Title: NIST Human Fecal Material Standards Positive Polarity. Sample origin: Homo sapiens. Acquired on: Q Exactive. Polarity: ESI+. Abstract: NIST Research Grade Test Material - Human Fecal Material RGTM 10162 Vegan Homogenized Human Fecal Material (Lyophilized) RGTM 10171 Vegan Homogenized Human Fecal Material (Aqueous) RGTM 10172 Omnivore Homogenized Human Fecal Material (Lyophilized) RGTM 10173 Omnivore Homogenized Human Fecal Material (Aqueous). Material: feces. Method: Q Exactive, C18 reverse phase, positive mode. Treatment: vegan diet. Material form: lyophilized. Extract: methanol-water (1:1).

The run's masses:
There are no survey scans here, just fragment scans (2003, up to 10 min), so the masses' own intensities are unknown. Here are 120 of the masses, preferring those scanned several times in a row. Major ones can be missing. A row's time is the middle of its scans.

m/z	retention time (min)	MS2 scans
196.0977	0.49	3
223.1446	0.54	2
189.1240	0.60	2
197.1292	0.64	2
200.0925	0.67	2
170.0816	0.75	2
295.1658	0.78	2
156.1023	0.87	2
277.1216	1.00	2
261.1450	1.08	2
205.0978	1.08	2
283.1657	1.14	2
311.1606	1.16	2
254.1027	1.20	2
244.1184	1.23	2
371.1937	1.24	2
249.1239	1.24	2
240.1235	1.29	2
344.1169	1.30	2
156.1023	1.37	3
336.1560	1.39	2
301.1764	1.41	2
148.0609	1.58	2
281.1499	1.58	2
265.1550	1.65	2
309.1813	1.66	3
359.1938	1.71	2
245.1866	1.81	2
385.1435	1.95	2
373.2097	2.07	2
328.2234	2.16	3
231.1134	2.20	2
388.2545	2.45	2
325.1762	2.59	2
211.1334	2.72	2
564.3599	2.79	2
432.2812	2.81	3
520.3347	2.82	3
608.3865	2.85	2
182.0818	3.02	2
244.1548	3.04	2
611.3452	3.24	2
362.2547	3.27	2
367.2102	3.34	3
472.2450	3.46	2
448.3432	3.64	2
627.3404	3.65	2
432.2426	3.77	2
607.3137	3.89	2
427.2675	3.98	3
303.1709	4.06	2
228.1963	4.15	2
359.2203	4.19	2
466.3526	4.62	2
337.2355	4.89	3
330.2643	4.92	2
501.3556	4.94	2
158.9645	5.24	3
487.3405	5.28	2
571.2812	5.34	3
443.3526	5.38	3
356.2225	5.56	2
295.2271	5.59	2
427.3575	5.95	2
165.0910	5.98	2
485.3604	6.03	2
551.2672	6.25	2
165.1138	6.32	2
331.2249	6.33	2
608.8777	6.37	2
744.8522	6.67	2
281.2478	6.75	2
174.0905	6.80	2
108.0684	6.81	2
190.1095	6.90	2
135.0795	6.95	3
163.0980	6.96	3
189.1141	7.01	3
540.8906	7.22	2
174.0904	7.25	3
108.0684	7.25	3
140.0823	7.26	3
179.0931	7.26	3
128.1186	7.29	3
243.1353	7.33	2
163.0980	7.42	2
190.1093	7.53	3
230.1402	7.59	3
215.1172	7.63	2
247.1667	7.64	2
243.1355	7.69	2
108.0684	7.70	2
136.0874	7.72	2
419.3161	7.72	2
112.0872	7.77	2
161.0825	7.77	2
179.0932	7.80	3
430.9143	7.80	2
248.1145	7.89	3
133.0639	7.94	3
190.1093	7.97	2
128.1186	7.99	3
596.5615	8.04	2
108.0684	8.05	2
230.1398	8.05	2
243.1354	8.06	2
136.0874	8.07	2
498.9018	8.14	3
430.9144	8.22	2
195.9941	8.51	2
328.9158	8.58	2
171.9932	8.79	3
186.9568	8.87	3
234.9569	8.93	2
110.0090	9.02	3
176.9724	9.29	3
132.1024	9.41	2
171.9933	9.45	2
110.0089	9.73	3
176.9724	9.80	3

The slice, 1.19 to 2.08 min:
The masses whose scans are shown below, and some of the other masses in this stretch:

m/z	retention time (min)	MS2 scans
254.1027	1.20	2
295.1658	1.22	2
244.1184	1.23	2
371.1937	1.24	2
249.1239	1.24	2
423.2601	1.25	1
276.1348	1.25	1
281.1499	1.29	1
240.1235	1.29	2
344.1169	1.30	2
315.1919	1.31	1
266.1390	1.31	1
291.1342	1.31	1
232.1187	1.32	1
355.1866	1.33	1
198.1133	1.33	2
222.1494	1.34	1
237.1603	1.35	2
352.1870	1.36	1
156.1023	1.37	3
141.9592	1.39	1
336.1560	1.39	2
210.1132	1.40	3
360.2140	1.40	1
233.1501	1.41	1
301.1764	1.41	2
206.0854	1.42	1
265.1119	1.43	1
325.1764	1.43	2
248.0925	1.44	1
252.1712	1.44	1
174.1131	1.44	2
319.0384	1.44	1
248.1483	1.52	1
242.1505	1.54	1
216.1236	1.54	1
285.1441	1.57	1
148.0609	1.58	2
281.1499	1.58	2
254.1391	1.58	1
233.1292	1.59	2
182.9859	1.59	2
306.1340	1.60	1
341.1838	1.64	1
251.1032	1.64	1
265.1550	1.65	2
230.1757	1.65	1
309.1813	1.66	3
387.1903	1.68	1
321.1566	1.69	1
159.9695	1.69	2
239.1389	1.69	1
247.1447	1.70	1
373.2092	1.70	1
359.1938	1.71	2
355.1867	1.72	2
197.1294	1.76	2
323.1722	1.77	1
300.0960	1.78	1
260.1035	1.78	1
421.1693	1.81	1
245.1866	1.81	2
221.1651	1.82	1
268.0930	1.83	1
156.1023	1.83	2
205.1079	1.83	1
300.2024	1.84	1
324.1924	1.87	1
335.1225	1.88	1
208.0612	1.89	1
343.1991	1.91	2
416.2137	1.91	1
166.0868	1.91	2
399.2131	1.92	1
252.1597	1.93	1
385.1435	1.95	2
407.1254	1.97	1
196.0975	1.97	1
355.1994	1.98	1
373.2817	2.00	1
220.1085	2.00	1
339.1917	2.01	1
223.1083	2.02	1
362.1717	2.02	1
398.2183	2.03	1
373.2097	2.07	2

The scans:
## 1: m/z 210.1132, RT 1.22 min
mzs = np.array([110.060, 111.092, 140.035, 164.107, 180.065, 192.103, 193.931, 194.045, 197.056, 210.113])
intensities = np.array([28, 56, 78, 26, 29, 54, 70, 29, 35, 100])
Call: Best ion formula, uncertain: C11H16NO3+. Estimated probability 0.71.
Ranked candidates for C11H15NO3 [M+H]+: CC(C)CCOC(=O)c1cccnc1O (in silico) (12%); CCC(C)COC(=O)c1cccnc1O (in silico) (4%); something else (84%)
Fragment ions: 210.113 = C11H16NO3+ precursor; 192.103 = C11H14NO2+ (loss of H2O); 164.107 = C10H14NO+ (loss of CH2O2); 140.035 = C6H6NO3+ (loss of C5H10); 110.060 = C6H8NO+

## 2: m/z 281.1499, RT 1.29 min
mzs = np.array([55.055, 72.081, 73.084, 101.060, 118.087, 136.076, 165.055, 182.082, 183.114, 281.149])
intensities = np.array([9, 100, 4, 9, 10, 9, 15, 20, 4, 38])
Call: Likely Val-Tyr, CC(C)C(N)C(=O)NC(Cc1ccc(O)cc1)C(=O)O or a close isomer (C14H20N2O4, [M+H]+). Estimated probability 0.83.
Fragment ions: 281.149 = C14H21N2O4+ precursor; 183.114 = C9H15N2O2+ (loss of C5H6O2); 182.082 = C9H12NO3+ (loss of C5H9NO); 165.055 = C9H9O3+; 136.076 = C8H10NO+; 118.087 = C5H12NO2+; 101.060 = C5H9O2+; 72.081 = C4H10N+; 55.055 = C4H7+

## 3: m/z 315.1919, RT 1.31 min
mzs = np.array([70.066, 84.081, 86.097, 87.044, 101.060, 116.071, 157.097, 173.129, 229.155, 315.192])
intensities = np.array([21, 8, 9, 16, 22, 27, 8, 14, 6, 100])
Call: Best ion formula, uncertain: C15H27N2O5+. Estimated probability 0.51.
Fragment ions: 315.192 = C15H27N2O5+ precursor; 229.155 = C11H21N2O3+ (loss of C4H6O2); 173.129 = C8H17N2O2+; 157.097 = C7H13N2O2+; 116.071 = C5H10NO2+; 101.060 = C5H9O2+; 87.044 = C4H7O2+; 86.097 = C5H12N+; 84.081 = C5H10N+; 70.066 = C4H8N+

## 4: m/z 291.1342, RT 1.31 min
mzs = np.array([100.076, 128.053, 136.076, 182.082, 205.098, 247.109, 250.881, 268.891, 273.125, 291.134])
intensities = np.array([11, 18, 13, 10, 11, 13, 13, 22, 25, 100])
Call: The ion is C15H19N2O4+. Estimated probability 0.93.
Ranked candidates for C15H18N2O4 [M+H]+: O=C(O)C(Cc1ccc(O)cc1)NC(=O)C1CCC=CN1 (in silico) (7%); NC1C=CC(C(=O)NC(Cc2ccc(O)cc2)C(=O)O)C1 (5%); CC(C(=O)NC(Cc1ccc(O)cc1)C(=O)O)=C1CNC1 (4%); something else (84%)
Fragment ions: 291.134 = C15H19N2O4+ precursor; 273.125 = C15H17N2O3+ (loss of H2O); 247.109 = C13H15N2O3+ (loss of C2H4O); 205.098 = C11H13N2O2+ (loss of C4H6O2); 182.082 = C9H12NO3+; 136.076 = C8H10NO+; 100.076 = C5H10NO+

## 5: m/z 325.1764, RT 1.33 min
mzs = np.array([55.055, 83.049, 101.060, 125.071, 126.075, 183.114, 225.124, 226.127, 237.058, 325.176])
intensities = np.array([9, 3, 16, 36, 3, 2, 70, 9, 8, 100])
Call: Best ion formula, uncertain: C16H25N2O5+. This scan alone may not settle the call. Estimated probability 0.68.
Fragment ions: 325.176 = C16H25N2O5+ precursor; 225.124 = C11H17N2O3+; 125.071 = C6H9N2O+; 101.060 = C5H9O2+; 55.055 = C4H7+

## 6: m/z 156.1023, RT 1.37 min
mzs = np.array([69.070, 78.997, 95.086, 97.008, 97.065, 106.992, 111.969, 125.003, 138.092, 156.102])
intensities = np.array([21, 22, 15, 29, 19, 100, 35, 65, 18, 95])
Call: Ion C8H14NO2+, likely [M+H]+ of C8H13NO2; structure open. Some main peaks are unassigned, so the spectrum may be mixed.

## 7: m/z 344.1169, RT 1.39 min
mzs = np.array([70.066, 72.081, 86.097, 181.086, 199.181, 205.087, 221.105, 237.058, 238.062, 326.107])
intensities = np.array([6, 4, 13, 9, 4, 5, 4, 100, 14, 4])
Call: Fragments with one fitting formula: 86.097 C5H12N+, 70.066 C4H8N+. Formula candidates: C15H22NO6S+ 0.48. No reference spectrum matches.

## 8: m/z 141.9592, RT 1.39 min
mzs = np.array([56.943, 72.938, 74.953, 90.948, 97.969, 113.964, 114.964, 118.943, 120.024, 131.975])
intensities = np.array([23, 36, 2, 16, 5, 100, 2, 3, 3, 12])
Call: Likely inorganic or metal-containing ion. Estimated probability 0.80.

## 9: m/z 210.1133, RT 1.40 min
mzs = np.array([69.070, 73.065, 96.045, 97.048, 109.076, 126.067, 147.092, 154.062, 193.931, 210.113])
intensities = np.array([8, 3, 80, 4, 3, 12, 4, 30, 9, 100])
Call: Best ion formula, uncertain: C11H16NO3+. This scan alone may not settle the call. Estimated probability 0.77.
Fragment ions: 210.113 = C11H16NO3+ precursor; 96.045 = C5H6NO+; 69.070 = C5H9+

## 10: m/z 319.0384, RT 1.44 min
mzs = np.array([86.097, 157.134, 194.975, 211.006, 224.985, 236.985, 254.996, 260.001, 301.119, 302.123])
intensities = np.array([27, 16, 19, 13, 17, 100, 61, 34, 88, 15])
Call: Fragments with one fitting formula: 86.097 C5H12N+. Often a marker: 86.097 (leucine or isoleucine immonium); isomers are possible. No confident formula. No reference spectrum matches.

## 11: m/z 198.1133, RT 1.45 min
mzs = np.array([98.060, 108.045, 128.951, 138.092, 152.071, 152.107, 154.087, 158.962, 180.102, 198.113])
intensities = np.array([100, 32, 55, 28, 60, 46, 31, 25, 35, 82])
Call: Ion C10H16NO3+, likely [M+H]+ of C10H15NO3; structure open. Estimated probability 0.85.
Fragment ions: 198.113 = C10H16NO3+ precursor; 180.102 = C10H14NO2+ (loss of H2O); 154.087 = C8H12NO2+ (loss of C2H4O); 152.107 = C9H14NO+ (loss of CH2O2); 152.071 = C8H10NO2+ (loss of C2H6O); 138.092 = C8H12NO+ (loss of C2H4O2); 108.045 = C6H6NO+ (loss of C4H10O2); 98.060 = C5H8NO+

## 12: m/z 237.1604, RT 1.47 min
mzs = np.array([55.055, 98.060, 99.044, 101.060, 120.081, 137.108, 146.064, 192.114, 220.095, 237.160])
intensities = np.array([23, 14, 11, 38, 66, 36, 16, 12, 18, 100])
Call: The ion is C13H21N2O2+. This scan alone may not settle the call. Estimated probability 0.94.
Fragment ions: 237.160 = C13H21N2O2+ precursor; 137.108 = C8H13N2+; 120.081 = C8H10N+; 101.060 = C5H9O2+; 99.044 = C5H7O2+; 98.060 = C5H8NO+; 55.055 = C4H7+

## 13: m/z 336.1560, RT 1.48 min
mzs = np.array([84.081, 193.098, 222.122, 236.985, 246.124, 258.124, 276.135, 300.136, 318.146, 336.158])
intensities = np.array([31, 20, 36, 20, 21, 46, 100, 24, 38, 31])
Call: Ion C16H22N3O5+, likely [M+H]+ of C16H21N3O5; structure open. This scan alone may not settle the call. Estimated probability 0.88.
Fragment ions: 336.158 = C16H22N3O5+ precursor; 318.146 = C16H20N3O4+ (loss of H2O); 300.136 = C16H18N3O3+ (loss of 2 H2O); 276.135 = C14H18N3O3+ (loss of C2H4O2); 258.124 = C14H16N3O2+ (loss of C2H6O3); 246.124 = C13H16N3O2+ (loss of C3H6O3); 193.098 = C10H13N2O2+; 84.081 = C5H10N+

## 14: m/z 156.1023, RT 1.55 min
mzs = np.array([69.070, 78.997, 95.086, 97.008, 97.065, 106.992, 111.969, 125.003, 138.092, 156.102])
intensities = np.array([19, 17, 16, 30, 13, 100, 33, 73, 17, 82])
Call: Ion C8H14NO2+, likely [M+H]+ of C8H13NO2; structure open. Some main peaks are unassigned, so the spectrum may be mixed.

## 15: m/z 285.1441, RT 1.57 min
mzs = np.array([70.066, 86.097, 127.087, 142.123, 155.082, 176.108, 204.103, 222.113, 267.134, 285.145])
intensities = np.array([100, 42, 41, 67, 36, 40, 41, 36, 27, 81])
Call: Best ion formula, uncertain: C13H21N2O5+. Estimated probability 0.55.
Fragment ions: 285.145 = C13H21N2O5+ precursor; 267.134 = C13H19N2O4+ (loss of H2O); 222.113 = C12H16NO3+ (loss of CH5NO2); 204.103 = C12H14NO2+; 176.108 = C11H14NO+; 155.082 = C7H11N2O2+; 142.123 = C8H16NO+; 127.087 = C6H11N2O+; 86.097 = C5H12N+; 70.066 = C4H8N+

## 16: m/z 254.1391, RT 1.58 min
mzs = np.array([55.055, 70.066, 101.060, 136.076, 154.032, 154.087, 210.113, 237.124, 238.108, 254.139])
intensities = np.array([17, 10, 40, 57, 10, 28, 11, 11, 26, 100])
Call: The ion is C13H20NO4+. Estimated probability 0.93.
Fragment ions: 254.139 = C13H20NO4+ precursor; 238.108 = C12H16NO4+ (loss of CH4); 210.113 = C11H16NO3+ (loss of C2H4O); 154.087 = C8H12NO2+; 136.076 = C8H10NO+; 101.060 = C5H9O2+; 70.066 = C4H8N+; 55.055 = C4H7+

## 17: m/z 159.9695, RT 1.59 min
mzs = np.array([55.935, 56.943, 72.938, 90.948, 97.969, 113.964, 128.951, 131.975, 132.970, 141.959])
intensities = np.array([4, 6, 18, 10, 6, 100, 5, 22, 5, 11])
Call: Likely inorganic or metal-containing ion. Estimated probability 0.80.

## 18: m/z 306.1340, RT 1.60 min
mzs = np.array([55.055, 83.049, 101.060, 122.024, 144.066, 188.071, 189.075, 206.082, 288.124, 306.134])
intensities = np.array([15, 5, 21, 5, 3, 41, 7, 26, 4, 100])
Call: Best ion formula, uncertain: C16H20NO5+. Estimated probability 0.74.
Fragment ions: 306.134 = C16H20NO5+ precursor; 288.124 = C16H18NO4+ (loss of H2O); 206.082 = C11H12NO3+; 188.071 = C11H10NO2+; 144.066 = C6H10NO3+; 122.024 = C6H4NO2+; 101.060 = C5H9O2+; 83.049 = C5H7O+; 55.055 = C4H7+

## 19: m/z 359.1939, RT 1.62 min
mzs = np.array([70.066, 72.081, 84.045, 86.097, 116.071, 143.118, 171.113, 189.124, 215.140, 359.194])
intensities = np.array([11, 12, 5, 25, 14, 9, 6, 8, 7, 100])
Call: Best ion formula, uncertain: C15H27N4O6+. This scan alone may not settle the call. Estimated probability 0.63.
Fragment ions: 359.194 = C15H27N4O6+ precursor; 215.140 = C10H19N2O3+; 189.124 = C8H17N2O3+; 171.113 = C8H15N2O2+; 143.118 = C7H15N2O+; 116.071 = C5H10NO2+; 86.097 = C5H12N+; 84.045 = C4H6NO+; 72.081 = C4H10N+; 70.066 = C4H8N+

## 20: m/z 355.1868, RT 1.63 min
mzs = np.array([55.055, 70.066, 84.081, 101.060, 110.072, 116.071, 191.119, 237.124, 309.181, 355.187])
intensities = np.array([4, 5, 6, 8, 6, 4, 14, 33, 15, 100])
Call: Best ion formula, uncertain: C17H27N2O6+. This scan alone may not settle the call. Estimated probability 0.72.
Ranked candidates for C17H26N2O6 [M+H]+: CC(=O)N1CCCC1C(=O)OCCCOC(=O)C1CCCN1C(C)=O (8%); CC(C)CC1C(=O)N2CCCC2C2(O)OC(C(=O)O)(C(C)C)C(=O)N12 (4%); something else (88%)
Fragment ions: 355.187 = C17H27N2O6+ precursor; 309.181 = C16H25N2O4+ (loss of CH2O2); 237.124 = C12H17N2O3+; 191.119 = C11H15N2O+; 116.071 = C5H10NO2+; 101.060 = C5H9O2+; 84.081 = C5H10N+; 70.066 = C4H8N+; 55.055 = C4H7+

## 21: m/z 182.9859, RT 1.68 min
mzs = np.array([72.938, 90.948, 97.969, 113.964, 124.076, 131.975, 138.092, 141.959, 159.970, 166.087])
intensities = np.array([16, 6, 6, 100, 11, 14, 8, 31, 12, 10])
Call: Likely inorganic or metal-containing ion. Estimated probability 0.80.

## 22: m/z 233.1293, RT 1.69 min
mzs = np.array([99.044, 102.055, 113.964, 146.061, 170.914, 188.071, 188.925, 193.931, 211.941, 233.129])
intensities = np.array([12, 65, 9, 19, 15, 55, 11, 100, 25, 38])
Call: The ion is C13H17N2O2+. Estimated probability 1.00.
Fragment ions: 233.129 = C13H17N2O2+ precursor; 188.071 = C11H10NO2+ (loss of C2H7N); 146.061 = C9H8NO+ (loss of C4H9NO); 102.055 = C4H8NO2+; 99.044 = C5H7O2+

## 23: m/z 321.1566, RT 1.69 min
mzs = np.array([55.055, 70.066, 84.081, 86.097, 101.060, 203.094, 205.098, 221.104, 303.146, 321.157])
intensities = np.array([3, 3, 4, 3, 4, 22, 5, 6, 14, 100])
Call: Level 4: C15H20N4O4 | [M+H]+.
Fragment ions: 321.157 = C15H21N4O4+ precursor; 303.146 = C15H19N4O3+ (loss of H2O); 221.104 = C10H13N4O2+; 203.094 = C10H11N4O+; 101.060 = C5H9O2+; 86.097 = C5H12N+; 84.081 = C5H10N+; 70.066 = C4H8N+; 55.055 = C4H7+

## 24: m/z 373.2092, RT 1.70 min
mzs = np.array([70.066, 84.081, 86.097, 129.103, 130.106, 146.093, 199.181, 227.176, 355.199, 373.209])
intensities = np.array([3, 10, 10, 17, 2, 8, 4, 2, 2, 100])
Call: Losses from the precursor: H2O to 355.199. Formula candidates: C16H29N4O6+ 0.86. Top candidate: [M+H]+ of C16H28N4O6. Under C16H29N4O6+: fragments: 355.199 C16H27N4O5+, 227.176 C12H23N2O2+, 199.181 C11H23N2O+, 146.093 C5H12N3O2+, 129.103 C6H13N2O+, 86.097 C5H12N+, 84.081 C5H10N+, 70.066 C4H8N+. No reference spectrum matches.

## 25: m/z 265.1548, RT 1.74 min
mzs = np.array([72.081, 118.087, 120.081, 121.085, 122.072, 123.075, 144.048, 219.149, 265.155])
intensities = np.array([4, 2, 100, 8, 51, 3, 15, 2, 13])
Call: Likely Phenylalanylvaline, CC(C)C(NC(=O)C(N)Cc1ccccc1)C(=O)O or a close isomer (C14H20N2O3, [M+H]+). Estimated probability 0.88.
Fragment ions: 265.155 = C14H21N2O3+ precursor; 120.081 = C8H10N+; 72.081 = C4H10N+

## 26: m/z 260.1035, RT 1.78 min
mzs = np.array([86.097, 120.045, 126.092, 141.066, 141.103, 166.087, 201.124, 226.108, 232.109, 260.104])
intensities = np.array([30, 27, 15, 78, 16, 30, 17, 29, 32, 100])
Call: The ion is C13H14N3O3+. Another ion of the same compound would help confirm this. Estimated probability 0.96.
Fragment ions: 260.104 = C13H14N3O3+ precursor; 232.109 = C12H14N3O2+ (loss of CO); 166.087 = C9H12NO2+ (loss of C4H2N2O); 141.066 = C6H9N2O2+; 120.045 = C7H6NO+

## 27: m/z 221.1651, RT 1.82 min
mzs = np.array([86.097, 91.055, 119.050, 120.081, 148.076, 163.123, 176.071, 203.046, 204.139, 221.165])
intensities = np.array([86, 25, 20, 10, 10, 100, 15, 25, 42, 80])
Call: Ion C13H21N2O+, likely [M+H]+ of C13H20N2O; structure open. Estimated probability 0.92.
Ranked candidates for C13H20N2O [M+H]+: N-(5-aminopentyl)-2-phenylacetamide, NCCCCCNC(=O)Cc1ccccc1 (in silico) (20%); something else (80%)
Fragment ions: 221.165 = C13H21N2O+ precursor; 204.139 = C13H18NO+ (loss of NH3); 163.123 = C10H15N2+ (loss of C3H6O); 148.076 = C9H10NO+ (loss of C4H11N); 120.081 = C8H10N+; 119.050 = C8H7O+; 91.055 = C7H7+; 86.097 = C5H12N+

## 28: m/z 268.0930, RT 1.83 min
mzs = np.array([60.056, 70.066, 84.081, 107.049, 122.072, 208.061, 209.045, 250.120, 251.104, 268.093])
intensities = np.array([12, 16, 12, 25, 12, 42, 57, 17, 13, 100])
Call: Formula candidates: C11H14N3O5+ 0.87. Top candidate: [M+H]+ of C11H13N3O5. Under C11H14N3O5+: fragment formulas: 209.045 C10H9O5+, 208.061 C10H10NO4+, 122.072 C6H8N3+, 107.049 C7H7O+, 84.081 C5H10N+, 70.066 C4H8N+. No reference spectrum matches.

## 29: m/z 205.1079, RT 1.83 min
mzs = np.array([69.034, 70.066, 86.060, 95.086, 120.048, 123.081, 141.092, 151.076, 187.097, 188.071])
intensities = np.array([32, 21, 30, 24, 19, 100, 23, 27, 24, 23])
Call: Losses from the precursor: H2O to 187.097, 3 H2O to 151.076, CH2O2 + H2O to 141.092. Fragments with one fitting formula: 141.092 C8H13O2+, 95.086 C7H11+, 86.060 C4H8NO+, 70.066 C4H8N+, 69.034 C4H5O+. Often a marker: 70.066 (proline immonium); isomers are possible. No confident formula. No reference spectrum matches.

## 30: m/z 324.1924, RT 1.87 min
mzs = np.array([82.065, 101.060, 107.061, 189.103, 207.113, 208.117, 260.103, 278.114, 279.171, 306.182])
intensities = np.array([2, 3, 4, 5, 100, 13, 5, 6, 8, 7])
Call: Best ion formula, uncertain: C16H26N3O4+. Estimated probability 0.79.
Fragment ions: 306.182 = C16H24N3O3+ (loss of H2O); 279.171 = C15H23N2O3+ (loss of CH3NO); 207.113 = C11H15N2O2+; 189.103 = C11H13N2O+

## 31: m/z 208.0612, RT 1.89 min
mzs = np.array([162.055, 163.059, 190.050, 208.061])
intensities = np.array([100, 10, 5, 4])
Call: The ion is C10H10NO4+. Estimated probability 0.99.
Fragment ions: 208.061 = C10H10NO4+ precursor; 190.050 = C10H8NO3+ (loss of H2O); 162.055 = C9H8NO2+ (loss of CH2O2)

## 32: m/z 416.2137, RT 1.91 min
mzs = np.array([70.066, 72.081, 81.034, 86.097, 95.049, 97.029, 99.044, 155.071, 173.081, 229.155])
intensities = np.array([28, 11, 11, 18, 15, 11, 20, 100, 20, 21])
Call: The ion is C16H34NO11+. Estimated probability 0.97.
Fragment ions: 173.081 = C8H13O4+; 155.071 = C8H11O3+; 99.044 = C5H7O2+; 97.029 = C5H5O2+; 95.049 = C6H7O+; 81.034 = C5H5O+

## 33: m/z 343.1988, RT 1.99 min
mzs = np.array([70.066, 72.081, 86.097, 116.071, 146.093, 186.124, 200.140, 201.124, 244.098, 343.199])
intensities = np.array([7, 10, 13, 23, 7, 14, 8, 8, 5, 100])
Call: Fragments with one fitting formula: 146.093 C5H12N3O2+, 116.071 C5H10NO2+, 86.097 C5H12N+, 72.081 C4H10N+, 70.066 C4H8N+. Often a marker: 86.097 (leucine or isoleucine immonium), 70.066 (proline immonium); isomers are possible. Formula candidates: C15H27N4O5+ 0.14. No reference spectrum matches.

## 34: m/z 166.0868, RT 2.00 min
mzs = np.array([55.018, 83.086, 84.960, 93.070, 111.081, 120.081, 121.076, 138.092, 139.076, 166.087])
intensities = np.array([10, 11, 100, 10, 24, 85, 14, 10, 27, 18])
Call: Ion C9H12NO2+, likely [M+H]+ of C9H11NO2; structure open. Estimated probability 0.90.
Ranked candidates for C9H11NO2 [M+H]+: Phenylalanine, NC(Cc1ccccc1)C(=O)O (27%); something else (73%)
Fragment ions: 166.087 = C9H12NO2+ precursor; 139.076 = C8H11O2+ (loss of HCN); 138.092 = C8H12NO+ (loss of CO); 120.081 = C8H10N+ (loss of CH2O2); 111.081 = C7H11O+ (loss of C2HNO); 93.070 = C7H9+ (loss of C2H3NO2); 83.086 = C6H11+ (loss of C3HNO2); 55.018 = C3H3O+

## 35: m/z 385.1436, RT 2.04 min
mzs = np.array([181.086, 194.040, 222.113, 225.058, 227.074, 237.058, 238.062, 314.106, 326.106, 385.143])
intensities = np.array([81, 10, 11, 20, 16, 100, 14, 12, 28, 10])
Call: Ion C17H25N2O6S+, likely [M+H]+ of C17H24N2O6S; structure open. Estimated probability 0.72.
Fragment ions: 385.143 = C17H25N2O6S+ precursor; 326.106 = C15H20NO5S+ (loss of C2H5NO); 314.106 = C14H20NO5S+ (loss of C3H5NO); 237.058 = C12H13O3S+; 227.074 = C11H15O3S+; 225.058 = C11H13O3S+; 222.113 = C12H16NO3+; 194.040 = C10H10O2S+•; 181.086 = C10H13O3+

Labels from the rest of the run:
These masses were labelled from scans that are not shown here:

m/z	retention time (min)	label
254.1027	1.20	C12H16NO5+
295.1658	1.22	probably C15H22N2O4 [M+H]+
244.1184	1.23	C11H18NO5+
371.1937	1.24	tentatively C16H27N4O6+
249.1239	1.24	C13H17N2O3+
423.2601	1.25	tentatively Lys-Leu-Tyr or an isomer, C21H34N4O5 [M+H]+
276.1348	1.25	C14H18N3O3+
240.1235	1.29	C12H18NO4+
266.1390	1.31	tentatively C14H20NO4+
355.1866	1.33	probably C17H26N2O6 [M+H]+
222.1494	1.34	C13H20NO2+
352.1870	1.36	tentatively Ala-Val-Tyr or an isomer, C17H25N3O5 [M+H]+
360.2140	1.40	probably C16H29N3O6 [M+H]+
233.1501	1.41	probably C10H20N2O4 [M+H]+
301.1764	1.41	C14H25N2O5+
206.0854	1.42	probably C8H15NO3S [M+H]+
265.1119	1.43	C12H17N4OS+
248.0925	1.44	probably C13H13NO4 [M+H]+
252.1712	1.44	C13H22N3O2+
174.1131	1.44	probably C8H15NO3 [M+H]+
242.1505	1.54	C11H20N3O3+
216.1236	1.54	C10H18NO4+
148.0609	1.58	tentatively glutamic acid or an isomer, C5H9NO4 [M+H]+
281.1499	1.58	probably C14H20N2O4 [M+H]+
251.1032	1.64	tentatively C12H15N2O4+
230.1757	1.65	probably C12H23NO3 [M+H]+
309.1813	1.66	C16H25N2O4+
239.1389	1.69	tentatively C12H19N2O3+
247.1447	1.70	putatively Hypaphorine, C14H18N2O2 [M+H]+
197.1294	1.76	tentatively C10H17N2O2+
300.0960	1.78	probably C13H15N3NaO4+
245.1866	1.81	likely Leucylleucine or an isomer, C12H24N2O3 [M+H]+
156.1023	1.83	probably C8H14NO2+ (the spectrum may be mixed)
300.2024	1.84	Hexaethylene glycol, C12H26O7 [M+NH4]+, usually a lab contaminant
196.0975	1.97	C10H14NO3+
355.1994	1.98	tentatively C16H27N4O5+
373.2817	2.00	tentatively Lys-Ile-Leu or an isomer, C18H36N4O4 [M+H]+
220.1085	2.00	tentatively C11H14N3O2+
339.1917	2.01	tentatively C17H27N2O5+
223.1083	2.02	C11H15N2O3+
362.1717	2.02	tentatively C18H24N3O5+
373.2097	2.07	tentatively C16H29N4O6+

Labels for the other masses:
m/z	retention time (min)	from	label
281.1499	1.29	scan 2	likely Val-Tyr or an isomer, C14H20N2O4 [M+H]+
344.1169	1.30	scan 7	unlabelled
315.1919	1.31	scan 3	tentatively C15H27N2O5+
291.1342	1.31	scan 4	C15H19N2O4+
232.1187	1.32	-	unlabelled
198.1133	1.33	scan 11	probably C10H15NO3 [M+H]+
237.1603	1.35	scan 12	probably C13H21N2O2+
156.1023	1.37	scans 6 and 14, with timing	probably [M+H-H2O]+ of the molecule that gives 174.1131 (C8H15NO3)
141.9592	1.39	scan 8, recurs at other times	probably an inorganic or metal-containing ion (perhaps background, or a peak's tail)
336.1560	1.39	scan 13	probably C16H21N3O5 [M+H]+
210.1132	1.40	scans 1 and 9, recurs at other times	tentatively C11H16NO3+ (perhaps background, or a peak's tail)
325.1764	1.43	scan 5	tentatively C16H25N2O5+
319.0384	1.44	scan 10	unlabelled
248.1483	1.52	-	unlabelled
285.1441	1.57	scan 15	tentatively C13H21N2O5+
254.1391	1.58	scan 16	C13H20NO4+
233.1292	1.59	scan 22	C13H17N2O2+
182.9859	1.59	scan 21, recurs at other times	probably an inorganic or metal-containing ion (perhaps background, or a peak's tail)
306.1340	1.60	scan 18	tentatively C16H20NO5+
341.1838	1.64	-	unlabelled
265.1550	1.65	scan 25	likely Phenylalanylvaline or an isomer, C14H20N2O3 [M+H]+
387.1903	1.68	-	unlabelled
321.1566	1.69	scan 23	probably C15H20N4O4 [M+H]+
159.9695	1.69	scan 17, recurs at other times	probably an inorganic or metal-containing ion (perhaps background, or a peak's tail)
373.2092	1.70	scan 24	unlabelled
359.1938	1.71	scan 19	tentatively C15H27N4O6+
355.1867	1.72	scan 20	tentatively C17H27N2O6+
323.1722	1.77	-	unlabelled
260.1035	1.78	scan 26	probably C13H14N3O3+
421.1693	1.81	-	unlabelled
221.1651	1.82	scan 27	probably C13H20N2O [M+H]+
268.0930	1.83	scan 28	unlabelled
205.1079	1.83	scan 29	unlabelled
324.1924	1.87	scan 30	tentatively C16H26N3O4+
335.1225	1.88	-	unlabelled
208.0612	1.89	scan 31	C10H10NO4+
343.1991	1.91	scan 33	unlabelled
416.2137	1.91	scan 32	C16H34NO11+
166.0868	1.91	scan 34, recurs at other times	probably C9H11NO2 [M+H]+ (perhaps background, or a peak's tail)
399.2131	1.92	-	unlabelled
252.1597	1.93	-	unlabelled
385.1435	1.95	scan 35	probably C17H24N2O6S [M+H]+
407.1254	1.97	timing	probably [M+Na]+ of the molecule that gives 385.1435 (C17H24N2O6S)
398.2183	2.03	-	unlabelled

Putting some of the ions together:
- At 1.44 min, 2 masses probably come from one molecule, C8H15NO3: 174.1131 [M+H]+ and 156.1023 [M+H-H2O]+.
- At 1.95 min, 2 masses probably come from one molecule, C17H24N2O6S: 385.1435 [M+H]+ and 407.1254 [M+Na]+.